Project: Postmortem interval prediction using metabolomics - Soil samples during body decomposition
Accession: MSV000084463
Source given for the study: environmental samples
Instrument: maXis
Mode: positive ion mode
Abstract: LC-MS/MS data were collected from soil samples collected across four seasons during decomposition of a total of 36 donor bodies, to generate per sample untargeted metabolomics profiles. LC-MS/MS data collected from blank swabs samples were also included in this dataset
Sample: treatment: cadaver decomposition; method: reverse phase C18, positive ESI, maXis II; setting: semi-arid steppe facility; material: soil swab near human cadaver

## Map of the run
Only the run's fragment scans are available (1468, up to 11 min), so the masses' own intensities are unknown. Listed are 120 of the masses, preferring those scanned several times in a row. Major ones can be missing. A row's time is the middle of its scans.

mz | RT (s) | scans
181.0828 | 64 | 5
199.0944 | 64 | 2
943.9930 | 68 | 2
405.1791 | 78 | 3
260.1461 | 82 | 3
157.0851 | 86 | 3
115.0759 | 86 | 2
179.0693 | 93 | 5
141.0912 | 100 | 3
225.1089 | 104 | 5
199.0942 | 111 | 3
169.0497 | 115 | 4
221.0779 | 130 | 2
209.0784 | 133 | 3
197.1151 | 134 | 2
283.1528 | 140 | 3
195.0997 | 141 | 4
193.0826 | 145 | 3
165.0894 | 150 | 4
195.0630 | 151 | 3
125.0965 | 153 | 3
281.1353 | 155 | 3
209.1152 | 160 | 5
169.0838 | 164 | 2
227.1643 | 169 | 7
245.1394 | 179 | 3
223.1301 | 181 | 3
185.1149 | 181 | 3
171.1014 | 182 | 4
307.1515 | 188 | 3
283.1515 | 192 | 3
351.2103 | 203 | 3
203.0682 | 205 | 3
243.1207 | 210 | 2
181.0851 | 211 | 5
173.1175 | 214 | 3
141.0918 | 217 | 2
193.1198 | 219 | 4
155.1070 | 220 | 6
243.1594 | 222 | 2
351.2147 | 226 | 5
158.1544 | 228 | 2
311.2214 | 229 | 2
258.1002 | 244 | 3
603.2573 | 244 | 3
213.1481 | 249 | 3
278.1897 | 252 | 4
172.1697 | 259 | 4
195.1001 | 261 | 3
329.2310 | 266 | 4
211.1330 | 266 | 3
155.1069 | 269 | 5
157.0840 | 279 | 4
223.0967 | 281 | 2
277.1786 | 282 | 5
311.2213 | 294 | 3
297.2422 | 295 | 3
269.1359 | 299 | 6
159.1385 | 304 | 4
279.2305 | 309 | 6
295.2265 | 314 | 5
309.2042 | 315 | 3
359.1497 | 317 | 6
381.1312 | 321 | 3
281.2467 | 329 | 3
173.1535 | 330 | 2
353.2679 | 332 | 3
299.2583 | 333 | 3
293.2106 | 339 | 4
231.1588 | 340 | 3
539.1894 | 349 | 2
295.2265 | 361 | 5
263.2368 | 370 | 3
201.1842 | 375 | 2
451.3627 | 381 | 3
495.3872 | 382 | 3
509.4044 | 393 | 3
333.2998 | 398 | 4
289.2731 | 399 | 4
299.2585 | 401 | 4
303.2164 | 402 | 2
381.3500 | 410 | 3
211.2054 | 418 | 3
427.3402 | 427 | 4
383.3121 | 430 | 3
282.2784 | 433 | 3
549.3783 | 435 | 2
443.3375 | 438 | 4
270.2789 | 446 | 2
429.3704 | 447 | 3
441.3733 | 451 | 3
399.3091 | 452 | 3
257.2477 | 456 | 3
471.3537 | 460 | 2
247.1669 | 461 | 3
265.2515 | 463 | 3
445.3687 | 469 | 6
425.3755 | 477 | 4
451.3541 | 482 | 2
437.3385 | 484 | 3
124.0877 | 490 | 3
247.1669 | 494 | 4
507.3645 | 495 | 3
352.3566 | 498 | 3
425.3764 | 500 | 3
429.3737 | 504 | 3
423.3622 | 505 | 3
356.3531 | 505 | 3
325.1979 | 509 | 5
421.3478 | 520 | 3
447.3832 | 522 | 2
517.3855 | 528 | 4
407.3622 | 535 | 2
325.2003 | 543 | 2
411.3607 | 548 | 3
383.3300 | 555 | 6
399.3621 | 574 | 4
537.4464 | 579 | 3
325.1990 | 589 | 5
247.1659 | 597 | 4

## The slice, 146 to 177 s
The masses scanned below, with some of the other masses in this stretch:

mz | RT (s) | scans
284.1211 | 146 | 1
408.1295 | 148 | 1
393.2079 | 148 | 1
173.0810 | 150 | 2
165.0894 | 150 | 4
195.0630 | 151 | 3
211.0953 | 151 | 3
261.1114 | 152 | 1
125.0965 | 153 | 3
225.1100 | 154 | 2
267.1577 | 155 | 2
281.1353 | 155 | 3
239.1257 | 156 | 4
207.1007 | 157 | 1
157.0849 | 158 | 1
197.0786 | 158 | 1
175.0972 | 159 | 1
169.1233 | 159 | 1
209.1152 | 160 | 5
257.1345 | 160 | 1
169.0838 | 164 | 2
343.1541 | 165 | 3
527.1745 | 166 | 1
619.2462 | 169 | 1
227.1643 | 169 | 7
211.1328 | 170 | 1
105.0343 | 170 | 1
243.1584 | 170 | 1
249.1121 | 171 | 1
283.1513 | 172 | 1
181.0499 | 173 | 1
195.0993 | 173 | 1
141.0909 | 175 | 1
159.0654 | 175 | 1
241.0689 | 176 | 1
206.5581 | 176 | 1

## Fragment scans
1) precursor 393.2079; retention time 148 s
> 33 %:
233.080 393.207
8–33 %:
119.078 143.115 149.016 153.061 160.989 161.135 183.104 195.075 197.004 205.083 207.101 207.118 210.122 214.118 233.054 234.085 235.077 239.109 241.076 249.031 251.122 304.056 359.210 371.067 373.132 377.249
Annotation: Ion formula C16H34NaO9+; adduct and structure open. Another ion of the same compound would help confirm this. Some main peaks are unassigned, so the spectrum may be mixed.

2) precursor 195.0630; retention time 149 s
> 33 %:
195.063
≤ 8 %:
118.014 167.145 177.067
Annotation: Tentative composition C8H12NaO4+. Another ion of the same compound would help confirm this.

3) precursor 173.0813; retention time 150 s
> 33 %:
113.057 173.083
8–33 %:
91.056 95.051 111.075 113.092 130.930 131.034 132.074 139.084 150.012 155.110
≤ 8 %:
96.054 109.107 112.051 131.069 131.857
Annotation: Mass differences fit C3H6 to 131.034. Small ions: 95.051 C6H7O+.

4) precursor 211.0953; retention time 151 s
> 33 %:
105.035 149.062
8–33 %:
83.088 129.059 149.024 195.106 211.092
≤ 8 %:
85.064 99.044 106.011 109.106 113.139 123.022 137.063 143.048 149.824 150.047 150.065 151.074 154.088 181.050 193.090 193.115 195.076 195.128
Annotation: Ion formula C11H15O4+; adduct and structure open. This scan alone may not settle the call. Some main peaks are unassigned, so the spectrum may be mixed.

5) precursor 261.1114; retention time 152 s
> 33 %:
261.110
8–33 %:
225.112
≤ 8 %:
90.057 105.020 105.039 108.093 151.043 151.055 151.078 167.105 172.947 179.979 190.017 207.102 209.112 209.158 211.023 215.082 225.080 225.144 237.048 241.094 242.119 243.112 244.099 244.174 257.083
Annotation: Tentative composition C13H18NaO4+. Another ion of the same compound would help confirm this.

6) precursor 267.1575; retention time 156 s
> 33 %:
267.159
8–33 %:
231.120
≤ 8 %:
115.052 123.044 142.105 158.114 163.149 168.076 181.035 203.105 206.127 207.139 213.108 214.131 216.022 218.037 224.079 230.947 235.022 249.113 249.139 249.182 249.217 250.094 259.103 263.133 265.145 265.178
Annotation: Tentative composition C13H24NaO4+. This scan alone may not settle the call.

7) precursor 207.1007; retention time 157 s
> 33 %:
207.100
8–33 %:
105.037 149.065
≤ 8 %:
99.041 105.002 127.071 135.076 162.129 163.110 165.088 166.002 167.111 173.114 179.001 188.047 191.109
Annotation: Tentative composition C12H15O3+. This spectrum alone may not be enough to confirm it.

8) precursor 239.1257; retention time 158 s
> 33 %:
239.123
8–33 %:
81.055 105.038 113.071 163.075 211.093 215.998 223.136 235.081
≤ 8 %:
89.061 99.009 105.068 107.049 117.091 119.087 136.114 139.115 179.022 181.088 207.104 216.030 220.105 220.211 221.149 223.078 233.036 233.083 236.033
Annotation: Mass differences fit C2H4 to 211.093. Small ions: 89.061 C4H9O2+.

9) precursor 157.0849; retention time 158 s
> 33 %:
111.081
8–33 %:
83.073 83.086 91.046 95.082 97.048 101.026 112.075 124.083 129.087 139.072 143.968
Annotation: Tentative composition C8H13O3+. Confidence 0.72.
Candidates for C8H12O3 [M+H]+, with the chance of each:
0.14 3,3-dimethyl-4-oxocyclopentane-1-carboxylic acid, CC1(C)CC(C(=O)O)CC1=O
0.05 2-methoxy-3-propyl-2H-furan-5-one, CCCC1=CC(=O)OC1OC
0.81 not listed
Peaks:
111.081 C7H11O+ (CH2O2 lost)
83.086 C6H11+ (C2H2O3 lost)

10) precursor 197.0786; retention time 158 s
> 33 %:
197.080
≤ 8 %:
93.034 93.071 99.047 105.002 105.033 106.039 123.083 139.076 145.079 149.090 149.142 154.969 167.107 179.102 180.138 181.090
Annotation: Ion formula C8H14NaO4+; adduct and structure open. Another ion of the same compound would help confirm this.

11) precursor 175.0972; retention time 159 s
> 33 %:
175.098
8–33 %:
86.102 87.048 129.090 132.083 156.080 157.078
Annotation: Tentative composition C8H15O4+. This scan alone may not settle the call.

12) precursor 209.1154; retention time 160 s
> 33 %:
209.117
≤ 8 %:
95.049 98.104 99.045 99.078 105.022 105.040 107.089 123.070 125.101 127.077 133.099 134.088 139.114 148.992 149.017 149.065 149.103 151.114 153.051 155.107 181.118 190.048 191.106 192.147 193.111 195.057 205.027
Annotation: Tentative composition C12H17O3+. This scan alone may not settle the call.

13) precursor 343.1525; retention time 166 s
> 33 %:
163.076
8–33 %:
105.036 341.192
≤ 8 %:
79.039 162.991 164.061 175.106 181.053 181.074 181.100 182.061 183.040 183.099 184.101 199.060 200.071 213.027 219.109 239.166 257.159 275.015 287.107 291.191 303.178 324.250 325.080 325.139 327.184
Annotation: [M+H]+ of C20H22O5; best candidate, uncertain: Di(propylene glycol) dibenzoate, CC(COCC(C)OC(=O)c1ccccc1)OC(=O)c1ccccc1. Confidence 0.54. Likely class: Benzene and substituted derivatives.
Candidates for C20H22O5 [M+H]+, with the chance of each:
0.54 Di(propylene glycol) dibenzoate, CC(COCC(C)OC(=O)c1ccccc1)OC(=O)c1ccccc1
0.07 3-(3-benzoyloxypropoxy)propyl benzoate, O=C(OCCCOCCCOC(=O)c1ccccc1)c1ccccc1
0.07 2-(2-benzoyloxypropoxy)propyl benzoate, CC(COC(=O)c1ccccc1)OCC(C)OC(=O)c1ccccc1
0.32 not listed
Peaks:
163.076 C10H11O2+ (C10H12O3 lost)

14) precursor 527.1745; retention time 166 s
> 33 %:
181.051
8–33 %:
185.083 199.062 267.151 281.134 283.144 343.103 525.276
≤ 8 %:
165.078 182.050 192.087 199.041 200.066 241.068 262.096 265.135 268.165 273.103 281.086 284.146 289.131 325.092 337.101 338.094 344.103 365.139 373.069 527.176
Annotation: C24H31O13+; most likely C24H30O13 as [M+H]+. No structure assigned. Confidence 0.92. Likely class: Tannins.
Candidates for C24H30O13 [M+H]+, with the chance of each:
0.06 COc1cc(OC)c(OC2OC(COC(=O)c3cc(OC)c(O)c(OC)c3)C(O)C(O)C2O)c(OC)c1 (in silico)
0.04 COc1cc(C(=O)OCC2OC(Oc3cc(OC)c(OC)c(OC)c3)C(O)C(O)C2O)cc(OC)c1O
0.90 not listed
Peaks:
527.176 precursor
365.139 C22H21O5+
343.103 C15H19O9+ (C9H12O4 lost)
337.101 C9H21O13+ (C15H10 lost)
325.092 C15H17O8+
281.134 C22H17+
241.068 C11H13O6+
199.062 C9H11O5+
199.041 C12H7O3+
181.051 C9H9O4+

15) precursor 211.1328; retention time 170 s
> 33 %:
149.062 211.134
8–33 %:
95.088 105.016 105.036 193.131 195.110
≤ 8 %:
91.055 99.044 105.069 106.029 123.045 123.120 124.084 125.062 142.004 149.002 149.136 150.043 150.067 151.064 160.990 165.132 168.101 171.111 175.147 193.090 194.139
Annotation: Tentative composition C12H19O3+. This scan alone may not settle the call. Some main peaks are unassigned, so the spectrum may be mixed.

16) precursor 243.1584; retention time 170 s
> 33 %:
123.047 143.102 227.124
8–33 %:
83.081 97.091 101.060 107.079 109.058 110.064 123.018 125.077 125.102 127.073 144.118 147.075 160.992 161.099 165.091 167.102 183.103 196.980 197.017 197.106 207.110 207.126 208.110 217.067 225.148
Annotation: Mass differences fit H2O to 225.148.

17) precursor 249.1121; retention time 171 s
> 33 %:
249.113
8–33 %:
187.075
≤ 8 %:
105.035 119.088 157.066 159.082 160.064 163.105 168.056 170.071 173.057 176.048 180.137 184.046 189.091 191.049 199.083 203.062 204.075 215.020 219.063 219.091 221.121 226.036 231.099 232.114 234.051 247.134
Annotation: Tentative composition C14H17O4+.

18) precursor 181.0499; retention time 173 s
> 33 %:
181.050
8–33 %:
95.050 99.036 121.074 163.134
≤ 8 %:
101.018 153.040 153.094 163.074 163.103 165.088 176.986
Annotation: Tentative composition C9H9O4+. This scan alone may not settle the call.

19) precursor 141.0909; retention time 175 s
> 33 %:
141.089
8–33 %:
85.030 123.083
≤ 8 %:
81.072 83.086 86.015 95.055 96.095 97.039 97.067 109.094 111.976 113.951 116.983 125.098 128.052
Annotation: Mass differences fit C4H8 to 85.030. Small ions: 125.098 C8H13O+, 85.030 C4H5O2+, 83.086 C6H11+.

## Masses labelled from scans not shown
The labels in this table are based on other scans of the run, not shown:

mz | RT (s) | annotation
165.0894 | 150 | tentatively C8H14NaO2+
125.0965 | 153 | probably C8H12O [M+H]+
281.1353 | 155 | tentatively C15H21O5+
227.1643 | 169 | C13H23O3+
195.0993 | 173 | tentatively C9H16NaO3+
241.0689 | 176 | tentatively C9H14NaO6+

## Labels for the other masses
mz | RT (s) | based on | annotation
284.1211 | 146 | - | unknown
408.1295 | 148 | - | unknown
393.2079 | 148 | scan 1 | probably C16H34NaO9+ (the spectrum may be mixed)
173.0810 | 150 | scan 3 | unknown
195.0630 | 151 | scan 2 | tentatively C8H12NaO4+
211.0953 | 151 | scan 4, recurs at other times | probably C11H15O4+ (the spectrum may be mixed) (perhaps background, or a peak's tail)
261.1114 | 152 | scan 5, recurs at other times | tentatively C13H18NaO4+ (perhaps background, or a peak's tail)
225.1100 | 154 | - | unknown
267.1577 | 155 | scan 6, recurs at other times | tentatively C13H24NaO4+ (perhaps background, or a peak's tail)
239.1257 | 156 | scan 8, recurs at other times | unknown (perhaps background, or a peak's tail)
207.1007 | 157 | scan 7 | tentatively C12H15O3+
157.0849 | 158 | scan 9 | tentatively C8H13O3+
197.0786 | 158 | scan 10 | probably C8H14NaO4+
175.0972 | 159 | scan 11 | tentatively C8H15O4+
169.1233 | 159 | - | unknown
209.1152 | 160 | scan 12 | tentatively C12H17O3+
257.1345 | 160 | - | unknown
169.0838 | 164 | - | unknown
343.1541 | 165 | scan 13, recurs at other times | tentatively Di(propylene glycol) dibenzoate, C20H22O5 [M+H]+, usually a lab contaminant (perhaps background, or a peak's tail)
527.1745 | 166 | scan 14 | probably C24H30O13 [M+H]+
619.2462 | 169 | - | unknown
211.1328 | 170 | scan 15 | tentatively C12H19O3+ (the spectrum may be mixed)
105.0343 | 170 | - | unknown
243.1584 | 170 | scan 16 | unknown
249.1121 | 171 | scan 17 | tentatively C14H17O4+
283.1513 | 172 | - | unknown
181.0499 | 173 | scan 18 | tentatively C9H9O4+
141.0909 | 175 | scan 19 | unknown
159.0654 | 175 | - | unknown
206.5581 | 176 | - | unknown